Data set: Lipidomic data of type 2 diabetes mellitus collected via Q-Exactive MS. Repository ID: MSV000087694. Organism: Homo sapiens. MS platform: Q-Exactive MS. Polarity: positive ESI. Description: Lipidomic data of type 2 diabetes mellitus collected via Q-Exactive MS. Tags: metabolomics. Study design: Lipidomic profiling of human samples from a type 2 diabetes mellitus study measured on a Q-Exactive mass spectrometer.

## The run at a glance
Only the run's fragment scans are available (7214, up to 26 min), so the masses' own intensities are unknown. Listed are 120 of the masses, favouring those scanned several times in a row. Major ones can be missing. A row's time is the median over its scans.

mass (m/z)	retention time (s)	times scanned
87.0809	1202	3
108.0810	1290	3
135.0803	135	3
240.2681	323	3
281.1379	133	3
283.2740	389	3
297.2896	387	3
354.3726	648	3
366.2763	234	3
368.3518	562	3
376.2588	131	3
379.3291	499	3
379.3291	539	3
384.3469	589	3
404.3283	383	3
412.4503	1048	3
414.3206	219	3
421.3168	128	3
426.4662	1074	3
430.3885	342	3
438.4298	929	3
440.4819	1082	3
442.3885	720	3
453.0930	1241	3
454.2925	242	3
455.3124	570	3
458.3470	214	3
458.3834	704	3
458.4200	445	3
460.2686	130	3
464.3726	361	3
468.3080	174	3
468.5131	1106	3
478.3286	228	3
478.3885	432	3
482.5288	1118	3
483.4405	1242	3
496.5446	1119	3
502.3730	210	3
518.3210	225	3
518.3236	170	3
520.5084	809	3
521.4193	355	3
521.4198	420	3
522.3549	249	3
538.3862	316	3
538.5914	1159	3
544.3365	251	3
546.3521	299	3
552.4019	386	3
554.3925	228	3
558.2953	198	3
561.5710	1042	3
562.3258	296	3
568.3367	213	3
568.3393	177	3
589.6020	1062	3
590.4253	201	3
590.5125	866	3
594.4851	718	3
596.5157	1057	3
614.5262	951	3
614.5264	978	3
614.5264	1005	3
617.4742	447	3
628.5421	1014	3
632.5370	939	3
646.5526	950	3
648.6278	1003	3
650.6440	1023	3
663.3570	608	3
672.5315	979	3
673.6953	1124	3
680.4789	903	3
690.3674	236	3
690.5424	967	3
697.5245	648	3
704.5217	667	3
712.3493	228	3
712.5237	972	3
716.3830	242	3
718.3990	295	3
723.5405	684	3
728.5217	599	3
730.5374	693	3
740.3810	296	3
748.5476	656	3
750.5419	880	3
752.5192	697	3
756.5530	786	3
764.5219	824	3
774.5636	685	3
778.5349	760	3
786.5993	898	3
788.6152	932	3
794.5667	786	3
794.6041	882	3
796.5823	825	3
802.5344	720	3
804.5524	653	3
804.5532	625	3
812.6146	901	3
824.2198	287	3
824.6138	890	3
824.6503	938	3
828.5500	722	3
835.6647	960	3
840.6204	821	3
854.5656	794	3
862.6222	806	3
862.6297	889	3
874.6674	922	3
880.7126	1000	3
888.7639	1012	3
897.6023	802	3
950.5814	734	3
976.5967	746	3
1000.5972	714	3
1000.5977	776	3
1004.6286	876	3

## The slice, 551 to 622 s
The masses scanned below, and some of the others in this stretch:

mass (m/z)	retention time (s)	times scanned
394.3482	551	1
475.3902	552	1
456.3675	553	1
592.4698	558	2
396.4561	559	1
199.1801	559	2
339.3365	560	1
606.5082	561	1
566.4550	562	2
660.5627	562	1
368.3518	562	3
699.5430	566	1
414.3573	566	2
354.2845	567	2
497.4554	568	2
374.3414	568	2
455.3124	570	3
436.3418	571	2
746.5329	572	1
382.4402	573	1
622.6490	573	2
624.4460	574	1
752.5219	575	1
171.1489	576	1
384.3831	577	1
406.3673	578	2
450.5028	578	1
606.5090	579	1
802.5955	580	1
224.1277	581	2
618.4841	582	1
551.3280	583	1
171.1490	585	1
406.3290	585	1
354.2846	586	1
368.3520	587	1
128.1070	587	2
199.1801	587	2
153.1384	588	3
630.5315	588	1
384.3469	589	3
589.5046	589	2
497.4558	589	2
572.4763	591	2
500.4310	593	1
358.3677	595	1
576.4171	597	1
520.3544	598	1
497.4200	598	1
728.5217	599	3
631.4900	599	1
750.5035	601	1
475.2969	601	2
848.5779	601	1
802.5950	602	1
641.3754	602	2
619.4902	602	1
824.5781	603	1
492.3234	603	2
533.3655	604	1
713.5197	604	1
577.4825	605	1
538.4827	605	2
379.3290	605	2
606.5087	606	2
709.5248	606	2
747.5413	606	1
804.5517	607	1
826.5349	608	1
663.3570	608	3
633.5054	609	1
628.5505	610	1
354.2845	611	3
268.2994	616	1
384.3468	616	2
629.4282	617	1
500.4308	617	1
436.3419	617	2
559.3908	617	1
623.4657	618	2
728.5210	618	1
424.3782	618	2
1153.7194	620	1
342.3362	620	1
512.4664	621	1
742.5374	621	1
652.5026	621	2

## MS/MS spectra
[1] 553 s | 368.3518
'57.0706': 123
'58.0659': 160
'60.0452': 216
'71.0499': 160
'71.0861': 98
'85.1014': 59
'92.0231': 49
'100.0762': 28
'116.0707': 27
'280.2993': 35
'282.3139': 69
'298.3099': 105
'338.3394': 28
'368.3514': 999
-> Ion formula C23H46NO2+; adduct and structure open. Estimated probability 0.98.
Peaks: 57.0706 = C4H9+; 58.0659 = C3H8N+; 60.0452 = C2H6NO+; 71.0499 = C4H7O+; 71.0861 = C5H11+; 85.1014 = C6H13+; 100.0762 = C5H10NO+; 116.0707 = C5H10NO2+; 298.3099 = C19H40NO+ loss of C4H6O; 368.3514 = precursor

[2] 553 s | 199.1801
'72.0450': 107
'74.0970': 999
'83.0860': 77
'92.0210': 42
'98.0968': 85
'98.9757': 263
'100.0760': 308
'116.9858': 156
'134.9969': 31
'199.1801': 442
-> Likely formula C11H22N2O ([M+H]+, ion C11H23N2O+). Estimated probability 0.97.
Peaks: 72.0450 = C3H6NO+ loss of C8H17N; 74.0970 = C4H12N+ loss of C7H11NO; 83.0860 = C6H11+ loss of C5H12N2O; 98.0968 = C6H12N+ loss of C5H11NO; 100.0760 = C5H10NO+ loss of C6H13N; 199.1801 = precursor
Ranked candidates for C11H22N2O [M+H]+: 3-cyclohexyl-1,1-diethylurea, CCN(CC)C(=O)NC1CCCCC1 (14%); not listed (86%)

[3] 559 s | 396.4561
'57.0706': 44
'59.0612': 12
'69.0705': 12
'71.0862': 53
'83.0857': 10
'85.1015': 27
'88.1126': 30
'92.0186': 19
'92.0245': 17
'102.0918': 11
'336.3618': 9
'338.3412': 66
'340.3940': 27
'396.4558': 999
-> Likely formula C27H57N ([M+H]+, ion C27H58N+). Estimated probability 0.83.
Peaks: 57.0706 = C4H9+; 69.0705 = C5H9+; 71.0862 = C5H11+; 83.0857 = C6H11+; 85.1015 = C6H13+; 88.1126 = C5H14N+; 340.3940 = C23H50N+ loss of C4H8; 396.4558 = precursor

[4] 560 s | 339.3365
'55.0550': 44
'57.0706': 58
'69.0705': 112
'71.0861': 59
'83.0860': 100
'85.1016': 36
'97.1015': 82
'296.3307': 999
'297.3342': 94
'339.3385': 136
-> Tentatively [(Z)-icos-11-enyl]urea, CCCCCCCCC=CCCCCCCCCCCNC(N)=O or a related isomer (C21H42N2O, [M+H]+). Estimated probability 0.52.
Peaks: 55.0550 = C4H7+; 57.0706 = C4H9+; 69.0705 = C5H9+; 71.0861 = C5H11+; 83.0860 = C6H11+; 97.1015 = C7H13+; 296.3307 = C20H42N+ loss of HNCO; 339.3385 = precursor

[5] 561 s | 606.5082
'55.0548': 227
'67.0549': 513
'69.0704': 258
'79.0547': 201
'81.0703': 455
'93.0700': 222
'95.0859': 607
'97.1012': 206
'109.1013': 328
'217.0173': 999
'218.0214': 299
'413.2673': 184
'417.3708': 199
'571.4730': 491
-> Best ion formula, uncertain: C37H68NO5+. Estimated probability 0.68.
Peaks: 55.0548 = C4H7+; 67.0549 = C5H7+; 69.0704 = C5H9+; 79.0547 = C6H7+; 81.0703 = C6H9+; 93.0700 = C7H9+; 95.0859 = C7H11+; 97.1012 = C7H13+; 109.1013 = C8H13+; 571.4730 = C37H63O4+ loss of H2O + NH3

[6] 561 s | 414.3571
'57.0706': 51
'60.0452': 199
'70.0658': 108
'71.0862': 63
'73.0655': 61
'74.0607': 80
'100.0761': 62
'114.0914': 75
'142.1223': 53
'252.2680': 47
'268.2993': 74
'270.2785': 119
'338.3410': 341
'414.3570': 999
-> Ion formula C24H48NO4+; adduct and structure open. Estimated probability 0.92.
Peaks: 57.0706 = C4H9+; 60.0452 = C2H6NO+; 70.0658 = C4H8N+; 71.0862 = C5H11+; 73.0655 = C4H9O+; 74.0607 = C3H8NO+; 100.0761 = C5H10NO+; 114.0914 = C6H12NO+; 142.1223 = C8H16NO+; 252.2680 = C17H34N+ loss of C7H14O4; 414.3570 = precursor

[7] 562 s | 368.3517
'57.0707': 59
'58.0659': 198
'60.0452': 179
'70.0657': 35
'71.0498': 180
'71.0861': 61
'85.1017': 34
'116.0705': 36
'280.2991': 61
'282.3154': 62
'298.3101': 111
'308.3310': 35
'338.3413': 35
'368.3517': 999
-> Ion formula C23H46NO2+; adduct and structure open. Estimated probability 0.98.
Peaks: 57.0707 = C4H9+; 58.0659 = C3H8N+; 60.0452 = C2H6NO+; 70.0657 = C4H8N+; 71.0498 = C4H7O+; 71.0861 = C5H11+; 85.1017 = C6H13+; 116.0705 = C5H10NO2+; 282.3154 = C19H40N+ loss of C4H6O2; 298.3101 = C19H40NO+ loss of C4H6O; 308.3310 = C21H42N+ loss of C2H4O2; 338.3413 = C22H44NO+ loss of CH2O; 368.3517 = precursor

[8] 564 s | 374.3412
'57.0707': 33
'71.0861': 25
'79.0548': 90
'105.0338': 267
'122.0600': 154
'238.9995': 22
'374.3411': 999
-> Likely N-octadecylbenzamide, CCCCCCCCCCCCCCCCCCNC(=O)c1ccccc1 or a close isomer (C25H43NO, [M+H]+). Estimated probability 0.74.
Peaks: 57.0707 = C4H9+; 71.0861 = C5H11+; 79.0548 = C6H7+; 105.0338 = C7H5O+; 122.0600 = C7H8NO+; 374.3411 = precursor

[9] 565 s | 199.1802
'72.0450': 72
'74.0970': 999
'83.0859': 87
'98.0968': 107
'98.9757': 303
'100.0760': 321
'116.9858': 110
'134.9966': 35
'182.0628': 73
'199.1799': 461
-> Likely formula C11H22N2O ([M+H]+, ion C11H23N2O+). Estimated probability 0.97.
Peaks: 72.0450 = C3H6NO+ loss of C8H17N; 74.0970 = C4H12N+ loss of C7H11NO; 83.0859 = C6H11+ loss of C5H12N2O; 98.0968 = C6H12N+ loss of C5H11NO; 100.0760 = C5H10NO+ loss of C6H13N; 199.1799 = precursor
Ranked candidates for C11H22N2O [M+H]+: 3-cyclohexyl-1,1-diethylurea, CCN(CC)C(=O)NC1CCCCC1 (14%); not listed (86%)

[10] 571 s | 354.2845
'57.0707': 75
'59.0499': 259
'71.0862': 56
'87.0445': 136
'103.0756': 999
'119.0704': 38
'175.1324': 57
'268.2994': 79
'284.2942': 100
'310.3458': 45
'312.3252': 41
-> Likely formula C17H36O6 ([M+NH4]+, ion C17H40NO6+). Estimated probability 0.93. Class: Organooxygen compounds.
Peaks: 57.0707 = C4H9+; 59.0499 = C3H7O+; 71.0862 = C5H11+; 87.0445 = C4H7O2+; 103.0756 = C5H11O2+; 175.1324 = C9H19O3+
Ranked candidates for C17H36O6 [M+NH4]+: CCCCOCCOCCOCOCCOCCOCCCC (41%); not listed (59%)

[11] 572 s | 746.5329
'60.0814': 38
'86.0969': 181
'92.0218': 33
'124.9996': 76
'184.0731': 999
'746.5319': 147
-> [M+H]+ of PC 32:2;O, C40H76NO9P. Estimated probability 0.96.
Peaks: 86.0969 = C5H12N+; 124.9996 = C2H6O4P+; 184.0731 = C5H15NO4P+; 746.5319 = precursor

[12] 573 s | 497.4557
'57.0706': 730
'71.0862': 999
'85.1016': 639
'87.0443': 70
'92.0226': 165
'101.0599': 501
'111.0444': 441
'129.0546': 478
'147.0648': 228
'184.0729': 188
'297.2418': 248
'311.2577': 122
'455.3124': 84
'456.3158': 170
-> Ion formula C31H61O4+; adduct and structure open. Estimated probability 0.99.
Peaks: 57.0706 = C4H9+; 71.0862 = C5H11+; 85.1016 = C6H13+; 87.0443 = C4H7O2+; 101.0599 = C5H9O2+; 111.0444 = C6H7O2+; 129.0546 = C6H9O3+; 147.0648 = C6H11O4+; 311.2577 = C19H35O3+ loss of C12H26O

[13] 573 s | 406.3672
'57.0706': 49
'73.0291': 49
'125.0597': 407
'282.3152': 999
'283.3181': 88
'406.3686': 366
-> Likely formula C26H47NO2 ([M+H]+, ion C26H48NO2+). Estimated probability 0.87.
Peaks: 57.0706 = C4H9+; 73.0291 = C3H5O2+; 125.0597 = C7H9O2+; 282.3152 = C19H40N+ loss of C7H8O2; 406.3686 = precursor
Ranked candidates for C26H47NO2 [M+H]+: 4-[2-(octadecylamino)ethyl]benzene-1,2-diol, CCCCCCCCCCCCCCCCCCNCCc1ccc(O)c(O)c1 (14%); not listed (86%)

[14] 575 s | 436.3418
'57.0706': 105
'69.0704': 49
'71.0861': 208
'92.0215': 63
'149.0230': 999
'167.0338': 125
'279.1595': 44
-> Likely formula C26H42O4 ([M+NH4]+, ion C26H46NO4+). Estimated probability 0.91.
Peaks: 57.0706 = C4H9+; 69.0704 = C5H9+; 71.0861 = C5H11+; 149.0230 = C8H5O3+; 167.0338 = C8H7O4+; 279.1595 = C16H23O4+ loss of C10H23N
Ranked candidates for C26H42O4 [M+NH4]+: Dinonyl phthalate, CCCCCCCCCOC(=O)c1ccccc1C(=O)OCCCCCCCCC (11%); Octyl decyl phthalate, CCCCCCCCCCOC(=O)c1ccccc1C(=O)OCCCCCCCC (5%); 1-O-heptyl 2-O-undecyl benzene-1,2-dicarboxylate, CCCCCCCCCCCOC(=O)c1ccccc1C(=O)OCCCCCCC (4%); bis(2-ethylheptyl) benzene-1,2-dicarboxylate, CCCCCC(CC)COC(=O)c1ccccc1C(=O)OCC(CC)CCCCC (3%); not listed (77%)

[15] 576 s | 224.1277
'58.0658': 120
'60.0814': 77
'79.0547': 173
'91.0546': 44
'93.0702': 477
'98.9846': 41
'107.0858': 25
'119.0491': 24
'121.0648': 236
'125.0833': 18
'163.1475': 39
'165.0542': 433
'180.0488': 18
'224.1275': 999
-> Ion formula C12H18NO3+; adduct and structure open. Estimated probability 1.00.
Peaks: 58.0658 = C3H8N+ loss of C9H10O3; 60.0814 = C3H10N+ loss of C9H8O3; 79.0547 = C6H7+ loss of C6H11NO3; 91.0546 = C7H7+ loss of C5H11NO3; 93.0702 = C7H9+ loss of C5H9NO3; 107.0858 = C8H11+ loss of C4H7NO3; 119.0491 = C8H7O+ loss of C4H11NO2; 121.0648 = C8H9O+ loss of C4H9NO2; 165.0542 = C9H9O3+ loss of C3H9N; 224.1275 = precursor
Ranked candidates for C12H18NO3 [M]+: tyrosine betaine, C[N+](C)(C)C(Cc1ccc(O)cc1)C(=O)O (10%); C[N+](C)(C)CC(OC(=O)O)c1ccccc1 (in silico) (5%); not listed (85%)

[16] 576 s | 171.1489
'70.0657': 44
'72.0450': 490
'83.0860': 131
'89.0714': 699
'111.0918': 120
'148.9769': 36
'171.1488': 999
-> Likely formula C9H18N2O ([M+H]+, ion C9H19N2O+). Estimated probability 0.92.
Peaks: 70.0657 = C4H8N+ loss of C5H11NO; 72.0450 = C3H6NO+ loss of C6H13N; 83.0860 = C6H11+ loss of C3H8N2O; 89.0714 = C3H9N2O+ loss of C6H10; 111.0918 = C6H11N2+ loss of C3H8O; 171.1488 = precursor
Ranked candidates for C9H18N2O [M+H]+: 3-Cyclohexyl-1,1-dimethylurea, CN(C)C(=O)NC1CCCCC1 (28%); not listed (72%)

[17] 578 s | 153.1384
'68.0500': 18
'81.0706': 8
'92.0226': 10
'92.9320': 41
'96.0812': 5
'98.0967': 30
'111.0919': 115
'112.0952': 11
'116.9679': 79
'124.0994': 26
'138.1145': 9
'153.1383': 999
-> Ion formula C9H17N2+; adduct and structure open. Estimated probability 0.99.
Peaks: 68.0500 = C4H6N+ loss of C5H11N; 81.0706 = C6H9+ loss of C3H8N2; 96.0812 = C6H10N+ loss of C3H7N; 98.0967 = C6H12N+ loss of C3H5N; 111.0919 = C6H11N2+ loss of C3H6; 153.1383 = precursor

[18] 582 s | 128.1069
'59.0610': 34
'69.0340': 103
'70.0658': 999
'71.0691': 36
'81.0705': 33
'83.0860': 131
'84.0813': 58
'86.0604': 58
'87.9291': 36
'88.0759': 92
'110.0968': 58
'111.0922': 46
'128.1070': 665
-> Ion formula C7H14NO+; adduct and structure open. Estimated probability 0.99.
Peaks: 69.0340 = C4H5O+ loss of C3H9N; 70.0658 = C4H8N+ loss of C3H6O; 83.0860 = C6H11+ loss of CH3NO; 84.0813 = C5H10N+ loss of C2H4O; 86.0604 = C4H8NO+ loss of C3H6; 88.0759 = C4H10NO+ loss of C3H4; 110.0968 = C7H12N+ loss of H2O; 128.1070 = precursor

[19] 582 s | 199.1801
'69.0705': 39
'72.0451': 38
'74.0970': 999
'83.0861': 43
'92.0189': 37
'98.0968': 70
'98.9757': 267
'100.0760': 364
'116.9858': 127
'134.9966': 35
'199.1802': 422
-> Likely formula C11H22N2O ([M+H]+, ion C11H23N2O+). Estimated probability 0.97.
Peaks: 74.0970 = C4H12N+ loss of C7H11NO; 83.0861 = C6H11+ loss of C5H12N2O; 98.0968 = C6H12N+ loss of C5H11NO; 100.0760 = C5H10NO+ loss of C6H13N; 199.1802 = precursor
Ranked candidates for C11H22N2O [M+H]+: 3-cyclohexyl-1,1-diethylurea, CCN(CC)C(=O)NC1CCCCC1 (14%); not listed (86%)

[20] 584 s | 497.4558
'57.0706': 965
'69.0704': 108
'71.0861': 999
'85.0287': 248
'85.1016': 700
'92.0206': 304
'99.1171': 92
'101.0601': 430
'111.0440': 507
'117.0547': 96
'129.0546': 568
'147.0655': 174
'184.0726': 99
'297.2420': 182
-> Ion formula C31H61O4+; adduct and structure open. Estimated probability 0.99.
Peaks: 57.0706 = C4H9+; 69.0704 = C5H9+; 71.0861 = C5H11+; 85.0287 = C4H5O2+; 85.1016 = C6H13+; 99.1171 = C7H15+; 101.0601 = C5H9O2+; 111.0440 = C6H7O2+; 117.0547 = C5H9O3+; 129.0546 = C6H9O3+; 147.0655 = C6H11O4+; 297.2420 = C18H33O3+

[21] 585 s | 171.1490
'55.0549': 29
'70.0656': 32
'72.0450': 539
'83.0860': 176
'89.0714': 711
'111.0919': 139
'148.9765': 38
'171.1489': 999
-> Likely formula C9H18N2O ([M+H]+, ion C9H19N2O+). Estimated probability 0.92.
Peaks: 55.0549 = C4H7+ loss of C5H12N2O; 70.0656 = C4H8N+ loss of C5H11NO; 72.0450 = C3H6NO+ loss of C6H13N; 83.0860 = C6H11+ loss of C3H8N2O; 89.0714 = C3H9N2O+ loss of C6H10; 111.0919 = C6H11N2+ loss of C3H8O; 171.1489 = precursor
Ranked candidates for C9H18N2O [M+H]+: 3-Cyclohexyl-1,1-dimethylurea, CN(C)C(=O)NC1CCCCC1 (28%); not listed (72%)

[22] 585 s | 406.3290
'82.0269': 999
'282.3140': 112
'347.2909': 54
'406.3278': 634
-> Best ion formula, uncertain: C23H45NNaO3+. This ion alone may not settle the call. Estimated probability 0.86.
Peaks: 82.0269 = C2H5NNaO+; 406.3278 = precursor

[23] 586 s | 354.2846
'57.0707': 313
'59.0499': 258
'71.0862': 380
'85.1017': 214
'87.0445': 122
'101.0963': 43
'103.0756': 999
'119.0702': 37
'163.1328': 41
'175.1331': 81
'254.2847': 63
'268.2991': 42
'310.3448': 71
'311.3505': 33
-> Likely formula C17H36O6 ([M+NH4]+, ion C17H40NO6+). Estimated probability 0.90. Class: Organooxygen compounds.
Peaks: 57.0707 = C4H9+; 59.0499 = C3H7O+; 71.0862 = C5H11+; 85.1017 = C6H13+; 87.0445 = C4H7O2+; 101.0963 = C6H13O+; 103.0756 = C5H11O2+; 163.1328 = C8H19O3+ loss of C9H21NO3; 175.1331 = C9H19O3+
Ranked candidates for C17H36O6 [M+NH4]+: CCCCOCCOCCOCOCCOCCOCCCC (40%); not listed (60%)

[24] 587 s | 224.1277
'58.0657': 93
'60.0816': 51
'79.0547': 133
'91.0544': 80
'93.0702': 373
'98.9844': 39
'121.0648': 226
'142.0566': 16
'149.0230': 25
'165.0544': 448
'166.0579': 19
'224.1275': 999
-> Ion formula C12H18NO3+; adduct and structure open. Estimated probability 1.00.
Peaks: 58.0657 = C3H8N+ loss of C9H10O3; 60.0816 = C3H10N+ loss of C9H8O3; 79.0547 = C6H7+ loss of C6H11NO3; 91.0544 = C7H7+ loss of C5H11NO3; 93.0702 = C7H9+ loss of C5H9NO3; 121.0648 = C8H9O+ loss of C4H9NO2; 165.0544 = C9H9O3+ loss of C3H9N; 224.1275 = precursor
Ranked candidates for C12H18NO3 [M]+: tyrosine betaine, C[N+](C)(C)C(Cc1ccc(O)cc1)C(=O)O (10%); C[N+](C)(C)CC(OC(=O)O)c1ccccc1 (in silico) (5%); not listed (85%)

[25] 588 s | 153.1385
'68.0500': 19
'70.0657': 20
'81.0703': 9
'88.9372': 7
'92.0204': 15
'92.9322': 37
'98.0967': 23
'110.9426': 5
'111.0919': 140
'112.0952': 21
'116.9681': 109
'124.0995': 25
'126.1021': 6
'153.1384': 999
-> Ion formula C9H17N2+; adduct and structure open. Estimated probability 0.99.
Peaks: 68.0500 = C4H6N+ loss of C5H11N; 70.0657 = C4H8N+ loss of C5H9N; 81.0703 = C6H9+ loss of C3H8N2; 98.0967 = C6H12N+ loss of C3H5N; 111.0919 = C6H11N2+ loss of C3H6; 153.1384 = precursor

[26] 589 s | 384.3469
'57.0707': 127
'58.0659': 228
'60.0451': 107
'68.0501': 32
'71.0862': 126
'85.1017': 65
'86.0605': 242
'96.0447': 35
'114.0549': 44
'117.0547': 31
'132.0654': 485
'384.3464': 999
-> Ion formula C23H46NO3+; adduct and structure open. Estimated probability 0.94.
Peaks: 57.0707 = C4H9+; 58.0659 = C3H8N+; 60.0451 = C2H6NO+; 68.0501 = C4H6N+; 71.0862 = C5H11+; 85.1017 = C6H13+; 86.0605 = C4H8NO+; 96.0447 = C5H6NO+; 114.0549 = C5H8NO2+; 117.0547 = C5H9O3+; 132.0654 = C5H10NO3+; 384.3464 = precursor
Ranked candidates for C23H45NO3 [M+H]+: 4-hydroxy-1-octadecylpyrrolidine-2-carboxylic acid, CCCCCCCCCCCCCCCCCCN1CC(O)CC1C(=O)O (28%); not listed (72%)

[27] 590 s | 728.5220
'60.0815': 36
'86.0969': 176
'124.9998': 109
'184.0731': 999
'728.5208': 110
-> [M+H]+ of PC 32:3, C40H74NO8P (rule-based lipid annotation).
Peaks: 86.0969 = C5H12N+; 124.9998 = C2H6O4P+; 184.0731 = C5H15NO4P+; 728.5208 = precursor

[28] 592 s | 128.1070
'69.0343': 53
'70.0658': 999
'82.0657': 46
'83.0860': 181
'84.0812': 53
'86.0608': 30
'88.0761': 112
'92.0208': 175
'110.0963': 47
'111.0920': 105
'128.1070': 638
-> Ion formula C7H14NO+; adduct and structure open. Estimated probability 0.99.
Peaks: 69.0343 = C4H5O+ loss of C3H9N; 70.0658 = C4H8N+ loss of C3H6O; 82.0657 = C5H8N+ loss of C2H6O; 83.0860 = C6H11+ loss of CH3NO; 84.0812 = C5H10N+ loss of C2H4O; 88.0761 = C4H10NO+ loss of C3H4; 110.0963 = C7H12N+ loss of H2O; 128.1070 = precursor

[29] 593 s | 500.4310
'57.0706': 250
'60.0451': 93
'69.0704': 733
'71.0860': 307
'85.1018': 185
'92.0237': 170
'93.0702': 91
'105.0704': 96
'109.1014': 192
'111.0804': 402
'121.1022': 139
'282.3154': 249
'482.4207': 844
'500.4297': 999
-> Best ion formula, uncertain: C29H58NO5+. Estimated probability 0.78.
Peaks: 57.0706 = C4H9+; 60.0451 = C2H6NO+; 69.0704 = C5H9+; 71.0860 = C5H11+; 85.1018 = C6H13+; 93.0702 = C7H9+; 105.0704 = C8H9+; 109.1014 = C8H13+; 111.0804 = C7H11O+; 121.1022 = C9H13+; 282.3154 = C19H40N+; 482.4207 = C29H56NO4+ loss of H2O; 500.4297 = precursor

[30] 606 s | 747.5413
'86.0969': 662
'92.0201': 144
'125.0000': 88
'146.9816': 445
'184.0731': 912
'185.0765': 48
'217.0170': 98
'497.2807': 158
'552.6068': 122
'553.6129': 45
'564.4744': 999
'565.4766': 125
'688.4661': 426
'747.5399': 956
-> Ion formula C41H77N2NaO6P+; adduct and structure open. Estimated probability 0.99.
Peaks: 86.0969 = C5H12N+; 146.9816 = C2H5NaO4P+; 747.5399 = precursor

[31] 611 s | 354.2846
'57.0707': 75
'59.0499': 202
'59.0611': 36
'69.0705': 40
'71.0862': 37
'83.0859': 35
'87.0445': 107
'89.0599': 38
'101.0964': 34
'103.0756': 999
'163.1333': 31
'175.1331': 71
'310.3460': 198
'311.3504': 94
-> Likely formula C17H36O6 ([M+NH4]+, ion C17H40NO6+). Estimated probability 0.92.
Peaks: 57.0707 = C4H9+; 59.0499 = C3H7O+; 87.0445 = C4H7O2+; 103.0756 = C5H11O2+; 175.1331 = C9H19O3+
Ranked candidates for C17H36O6 [M+NH4]+: CCCCOCCOCCOCOCCOCCOCCCC (41%); not listed (59%)

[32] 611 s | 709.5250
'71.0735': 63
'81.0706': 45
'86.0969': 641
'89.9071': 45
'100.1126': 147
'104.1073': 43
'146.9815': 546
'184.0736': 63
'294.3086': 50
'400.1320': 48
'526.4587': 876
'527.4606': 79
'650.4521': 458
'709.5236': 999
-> Likely formula C38H75N2O6P ([M+Na]+, ion C38H75N2NaO6P+). Estimated probability 0.97. Class: Sphingolipids.
Peaks: 81.0706 = C6H9+; 86.0969 = C5H12N+; 100.1126 = C6H14N+; 104.1073 = C5H14NO+; 146.9815 = C2H5NaO4P+; 526.4587 = C33H61NNaO2+ loss of C5H14NO4P; 650.4521 = C35H66NNaO6P+ loss of C3H9N; 709.5236 = precursor

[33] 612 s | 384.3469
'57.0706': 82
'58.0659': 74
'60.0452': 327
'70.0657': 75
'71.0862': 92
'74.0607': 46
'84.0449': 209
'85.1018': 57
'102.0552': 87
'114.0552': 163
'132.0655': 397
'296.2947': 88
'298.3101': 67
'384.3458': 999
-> Ion formula C23H46NO3+; adduct and structure open. Estimated probability 0.95.
Peaks: 57.0706 = C4H9+; 58.0659 = C3H8N+; 60.0452 = C2H6NO+; 70.0657 = C4H8N+; 71.0862 = C5H11+; 74.0607 = C3H8NO+; 84.0449 = C4H6NO+; 85.1018 = C6H13+; 102.0552 = C4H8NO2+; 114.0552 = C5H8NO2+; 132.0655 = C5H10NO3+; 296.2947 = C19H38NO+ loss of C4H8O2; 298.3101 = C19H40NO+ loss of C4H6O2; 384.3458 = precursor

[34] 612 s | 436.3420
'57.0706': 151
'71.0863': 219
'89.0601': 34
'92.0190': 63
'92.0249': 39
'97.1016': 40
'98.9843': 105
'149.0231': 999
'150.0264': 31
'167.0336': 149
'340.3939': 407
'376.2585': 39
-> Likely formula C26H42O4 ([M+NH4]+, ion C26H46NO4+). Estimated probability 0.93.
Peaks: 57.0706 = C4H9+; 71.0863 = C5H11+; 149.0231 = C8H5O3+; 167.0336 = C8H7O4+
Ranked candidates for C26H42O4 [M+NH4]+: Diisononyl phthalate, CC(C)CCCCCCOC(=O)c1ccccc1C(=O)OCCCCCCC(C)C (6%); Octyl decyl phthalate, CCCCCCCCCCOC(=O)c1ccccc1C(=O)OCCCCCCCC (4%); bis(3,5,5-trimethylhexyl) benzene-1,4-dicarboxylate, CC(CCOC(=O)c1ccc(C(=O)OCCC(C)CC(C)(C)C)cc1)CC(C)(C)C (3%); bis(3,5,5-trimethylhexyl) benzene-1,3-dicarboxylate, CC(CCOC(=O)c1cccc(C(=O)OCCC(C)CC(C)(C)C)c1)CC(C)(C)C (3%); not listed (84%)

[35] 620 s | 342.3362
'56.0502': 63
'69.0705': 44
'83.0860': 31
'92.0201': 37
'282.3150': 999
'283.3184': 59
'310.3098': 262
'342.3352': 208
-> Likely formula C21H43NO2 ([M+H]+, ion C21H44NO2+). Estimated probability 0.90.
Peaks: 56.0502 = C3H6N+; 69.0705 = C5H9+; 282.3150 = C19H40N+ loss of C2H4O2; 342.3352 = precursor

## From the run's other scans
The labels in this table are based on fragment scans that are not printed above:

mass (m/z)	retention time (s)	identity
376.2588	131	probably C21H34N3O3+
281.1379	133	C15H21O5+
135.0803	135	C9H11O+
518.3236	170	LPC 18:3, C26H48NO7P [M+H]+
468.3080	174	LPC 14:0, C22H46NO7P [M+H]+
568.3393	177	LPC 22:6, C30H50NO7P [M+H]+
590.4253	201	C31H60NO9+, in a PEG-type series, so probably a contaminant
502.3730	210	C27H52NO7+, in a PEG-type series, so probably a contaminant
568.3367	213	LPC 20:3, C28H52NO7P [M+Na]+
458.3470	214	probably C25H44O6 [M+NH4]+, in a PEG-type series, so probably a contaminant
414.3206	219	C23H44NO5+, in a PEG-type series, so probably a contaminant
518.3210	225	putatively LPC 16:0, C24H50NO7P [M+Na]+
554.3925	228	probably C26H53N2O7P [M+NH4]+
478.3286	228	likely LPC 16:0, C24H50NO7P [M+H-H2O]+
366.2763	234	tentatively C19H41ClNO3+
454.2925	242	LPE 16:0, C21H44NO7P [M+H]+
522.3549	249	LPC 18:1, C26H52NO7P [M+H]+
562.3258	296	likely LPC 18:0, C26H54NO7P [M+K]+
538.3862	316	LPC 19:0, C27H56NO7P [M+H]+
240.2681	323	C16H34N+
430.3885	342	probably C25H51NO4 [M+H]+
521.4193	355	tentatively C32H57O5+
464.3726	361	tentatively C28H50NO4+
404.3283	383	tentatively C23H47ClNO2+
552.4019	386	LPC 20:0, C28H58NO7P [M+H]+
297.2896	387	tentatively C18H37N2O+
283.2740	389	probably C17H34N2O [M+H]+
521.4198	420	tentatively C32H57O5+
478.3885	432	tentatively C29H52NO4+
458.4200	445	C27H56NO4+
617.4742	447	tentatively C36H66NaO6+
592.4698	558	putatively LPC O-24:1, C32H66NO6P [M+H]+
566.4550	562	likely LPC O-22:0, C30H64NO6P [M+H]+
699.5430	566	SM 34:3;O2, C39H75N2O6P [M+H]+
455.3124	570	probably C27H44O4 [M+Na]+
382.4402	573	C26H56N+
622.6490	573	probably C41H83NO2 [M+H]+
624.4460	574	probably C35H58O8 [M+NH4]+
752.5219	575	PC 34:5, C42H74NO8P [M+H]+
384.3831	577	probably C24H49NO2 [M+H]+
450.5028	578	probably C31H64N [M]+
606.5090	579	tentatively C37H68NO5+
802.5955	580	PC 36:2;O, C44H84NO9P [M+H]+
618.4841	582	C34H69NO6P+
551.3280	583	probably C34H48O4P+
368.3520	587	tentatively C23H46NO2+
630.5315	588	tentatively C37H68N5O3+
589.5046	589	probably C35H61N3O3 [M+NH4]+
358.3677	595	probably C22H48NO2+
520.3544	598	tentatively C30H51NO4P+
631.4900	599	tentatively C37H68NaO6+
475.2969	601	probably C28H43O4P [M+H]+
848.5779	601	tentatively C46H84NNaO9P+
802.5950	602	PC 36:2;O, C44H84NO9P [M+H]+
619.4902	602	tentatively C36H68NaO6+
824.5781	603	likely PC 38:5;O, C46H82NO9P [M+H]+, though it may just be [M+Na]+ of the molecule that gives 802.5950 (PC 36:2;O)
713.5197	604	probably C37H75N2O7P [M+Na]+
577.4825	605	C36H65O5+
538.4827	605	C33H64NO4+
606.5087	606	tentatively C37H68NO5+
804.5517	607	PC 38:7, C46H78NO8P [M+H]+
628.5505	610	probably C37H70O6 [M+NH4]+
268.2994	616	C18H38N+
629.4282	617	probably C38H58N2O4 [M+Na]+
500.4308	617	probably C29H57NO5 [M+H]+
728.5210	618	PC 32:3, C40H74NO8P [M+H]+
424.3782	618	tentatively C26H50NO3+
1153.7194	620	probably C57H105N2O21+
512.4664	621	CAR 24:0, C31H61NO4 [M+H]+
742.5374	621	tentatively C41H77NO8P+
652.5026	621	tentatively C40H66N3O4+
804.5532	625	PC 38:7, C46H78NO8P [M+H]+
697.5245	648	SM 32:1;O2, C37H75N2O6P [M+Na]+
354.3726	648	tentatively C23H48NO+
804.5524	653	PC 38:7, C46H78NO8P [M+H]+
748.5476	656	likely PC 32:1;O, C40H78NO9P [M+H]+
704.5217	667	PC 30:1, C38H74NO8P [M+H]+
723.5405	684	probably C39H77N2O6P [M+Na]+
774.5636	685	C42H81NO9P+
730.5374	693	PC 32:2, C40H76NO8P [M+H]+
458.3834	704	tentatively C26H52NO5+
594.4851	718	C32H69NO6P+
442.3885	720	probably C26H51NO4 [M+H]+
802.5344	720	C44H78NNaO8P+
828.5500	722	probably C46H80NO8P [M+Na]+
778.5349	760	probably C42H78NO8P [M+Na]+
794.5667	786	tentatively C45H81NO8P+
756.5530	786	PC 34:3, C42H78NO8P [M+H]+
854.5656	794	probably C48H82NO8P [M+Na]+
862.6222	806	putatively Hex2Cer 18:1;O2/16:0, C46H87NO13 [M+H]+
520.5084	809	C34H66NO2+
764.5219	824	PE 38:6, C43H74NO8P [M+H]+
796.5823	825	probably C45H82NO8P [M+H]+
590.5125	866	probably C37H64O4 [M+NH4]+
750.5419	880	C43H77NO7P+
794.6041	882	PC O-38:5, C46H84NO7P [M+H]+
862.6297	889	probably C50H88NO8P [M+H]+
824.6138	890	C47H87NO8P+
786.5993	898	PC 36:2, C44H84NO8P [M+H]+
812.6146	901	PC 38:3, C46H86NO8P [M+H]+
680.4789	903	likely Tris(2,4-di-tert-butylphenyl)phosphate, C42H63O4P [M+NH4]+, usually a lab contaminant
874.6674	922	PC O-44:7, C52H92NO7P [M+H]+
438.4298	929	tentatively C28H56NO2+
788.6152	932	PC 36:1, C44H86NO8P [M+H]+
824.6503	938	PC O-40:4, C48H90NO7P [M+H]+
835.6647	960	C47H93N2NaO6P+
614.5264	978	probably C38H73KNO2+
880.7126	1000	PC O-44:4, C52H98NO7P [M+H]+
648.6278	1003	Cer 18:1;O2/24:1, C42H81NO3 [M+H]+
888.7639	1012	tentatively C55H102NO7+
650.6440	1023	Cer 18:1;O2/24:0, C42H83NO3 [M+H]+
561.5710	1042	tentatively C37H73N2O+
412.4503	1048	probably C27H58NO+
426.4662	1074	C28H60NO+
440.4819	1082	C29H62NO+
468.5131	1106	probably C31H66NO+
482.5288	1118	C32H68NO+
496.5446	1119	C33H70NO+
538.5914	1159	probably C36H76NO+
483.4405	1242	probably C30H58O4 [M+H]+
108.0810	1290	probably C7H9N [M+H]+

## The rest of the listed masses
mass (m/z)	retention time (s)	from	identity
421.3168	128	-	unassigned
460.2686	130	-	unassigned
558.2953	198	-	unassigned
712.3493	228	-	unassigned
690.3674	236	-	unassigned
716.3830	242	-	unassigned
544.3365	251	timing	probably [M+Na]+ of the molecule that gives 522.3549 (LPC 18:1)
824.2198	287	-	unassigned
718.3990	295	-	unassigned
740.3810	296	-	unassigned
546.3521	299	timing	probably [M+Na]+ of the molecule that gives 562.3258 (likely LPC 18:0)
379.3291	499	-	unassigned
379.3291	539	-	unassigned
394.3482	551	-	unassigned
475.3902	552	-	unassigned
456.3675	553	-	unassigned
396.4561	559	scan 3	probably C27H57N [M+H]+
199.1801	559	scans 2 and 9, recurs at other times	probably C11H22N2O [M+H]+ (perhaps background, or a peak's tail)
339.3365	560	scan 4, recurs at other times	tentatively [(Z)-icos-11-enyl]urea or an isomer, C21H42N2O [M+H]+ (perhaps background, or a peak's tail)
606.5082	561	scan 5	tentatively C37H68NO5+
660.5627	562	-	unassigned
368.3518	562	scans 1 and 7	C23H46NO2+
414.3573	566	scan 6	C24H48NO4+
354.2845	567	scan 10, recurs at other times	probably C17H36O6 [M+NH4]+ (perhaps background, or a peak's tail)
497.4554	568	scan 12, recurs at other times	C31H61O4+ (perhaps background, or a peak's tail)
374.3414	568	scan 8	likely N-octadecylbenzamide or an isomer, C25H43NO [M+H]+
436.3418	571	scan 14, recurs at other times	probably C26H42O4 [M+NH4]+ (perhaps background, or a peak's tail)
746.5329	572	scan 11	PC 32:2;O, C40H76NO9P [M+H]+
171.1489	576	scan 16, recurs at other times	probably C9H18N2O [M+H]+ (perhaps background, or a peak's tail)
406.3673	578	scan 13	probably C26H47NO2 [M+H]+
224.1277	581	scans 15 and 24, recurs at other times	C12H18NO3+ (perhaps background, or a peak's tail)
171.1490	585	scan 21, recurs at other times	probably C9H18N2O [M+H]+ (perhaps background, or a peak's tail)
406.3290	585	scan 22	tentatively C23H45NNaO3+
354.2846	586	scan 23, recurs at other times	probably C17H36O6 [M+NH4]+ (perhaps background, or a peak's tail)
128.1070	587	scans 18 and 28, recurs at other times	C7H14NO+ (perhaps background, or a peak's tail)
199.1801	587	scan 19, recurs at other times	probably C11H22N2O [M+H]+ (perhaps background, or a peak's tail)
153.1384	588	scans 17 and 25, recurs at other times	C9H17N2+ (perhaps background, or a peak's tail)
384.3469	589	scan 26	C23H46NO3+
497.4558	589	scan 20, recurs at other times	C31H61O4+ (perhaps background, or a peak's tail)
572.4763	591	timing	probably [M+H]+ of the molecule that gives 589.5046 (C35H61N3O3)
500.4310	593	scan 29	tentatively C29H58NO5+
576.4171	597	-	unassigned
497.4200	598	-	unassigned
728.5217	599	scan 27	PC 32:3, C40H74NO8P [M+H]+
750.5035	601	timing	probably [M+Na]+ of the molecule that gives 728.5217 (PC 32:3)
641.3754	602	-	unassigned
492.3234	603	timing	probably [M+NH4]+ of the molecule that gives 475.2969 (C28H43O4P)
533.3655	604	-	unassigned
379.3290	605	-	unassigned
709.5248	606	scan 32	probably C38H75N2O6P [M+Na]+
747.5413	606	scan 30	C41H77N2NaO6P+
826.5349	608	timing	probably [M+Na]+ of the molecule that gives 804.5517 (PC 38:7)
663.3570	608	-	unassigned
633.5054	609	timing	probably [M+Na]+ of the molecule that gives 628.5505 (C37H70O6)
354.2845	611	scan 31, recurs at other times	probably C17H36O6 [M+NH4]+ (perhaps background, or a peak's tail)
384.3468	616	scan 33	C23H46NO3+
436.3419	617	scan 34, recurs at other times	probably C26H42O4 [M+NH4]+ (perhaps background, or a peak's tail)
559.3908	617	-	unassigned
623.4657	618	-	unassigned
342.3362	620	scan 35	probably C21H43NO2 [M+H]+
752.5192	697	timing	probably [M+Na]+ of the molecule that gives 730.5374 (PC 32:2)
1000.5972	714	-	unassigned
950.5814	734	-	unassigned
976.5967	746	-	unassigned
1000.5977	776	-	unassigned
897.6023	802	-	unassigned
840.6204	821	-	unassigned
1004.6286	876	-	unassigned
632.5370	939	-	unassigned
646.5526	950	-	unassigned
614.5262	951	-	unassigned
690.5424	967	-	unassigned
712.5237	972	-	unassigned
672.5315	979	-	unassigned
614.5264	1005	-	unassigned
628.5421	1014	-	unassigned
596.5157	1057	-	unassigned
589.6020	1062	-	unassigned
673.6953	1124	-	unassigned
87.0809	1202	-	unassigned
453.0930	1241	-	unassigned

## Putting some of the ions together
- At 249 s, 2 masses probably come from one molecule, LPC 18:1 (C26H52NO7P): 522.3549 [M+H]+ and 544.3365 [M+Na]+.
- At 296 s, 2 masses probably come from one molecule, likely LPC 18:0 (C26H54NO7P): 562.3258 [M+K]+ and 546.3521 [M+Na]+.
- At 589 s, 2 masses probably come from one molecule, C35H61N3O3: 589.5046 [M+NH4]+ and 572.4763 [M+H]+.
- At 599 s, 2 masses probably come from one molecule, PC 32:3 (C40H74NO8P): 728.5217 [M+H]+ and 750.5035 [M+Na]+.
- At 601 s, 2 masses probably come from one molecule, C28H43O4P: 475.2969 [M+H]+ and 492.3234 [M+NH4]+.
- At 607 s, 2 masses probably come from one molecule, PC 38:7 (C46H78NO8P): 804.5517 [M+H]+ and 826.5349 [M+Na]+.
- At 610 s, 2 masses probably come from one molecule, C37H70O6: 628.5505 [M+NH4]+ and 633.5054 [M+Na]+.
- At 693 s, 2 masses probably come from one molecule, PC 32:2 (C40H76NO8P): 730.5374 [M+H]+ and 752.5192 [M+Na]+.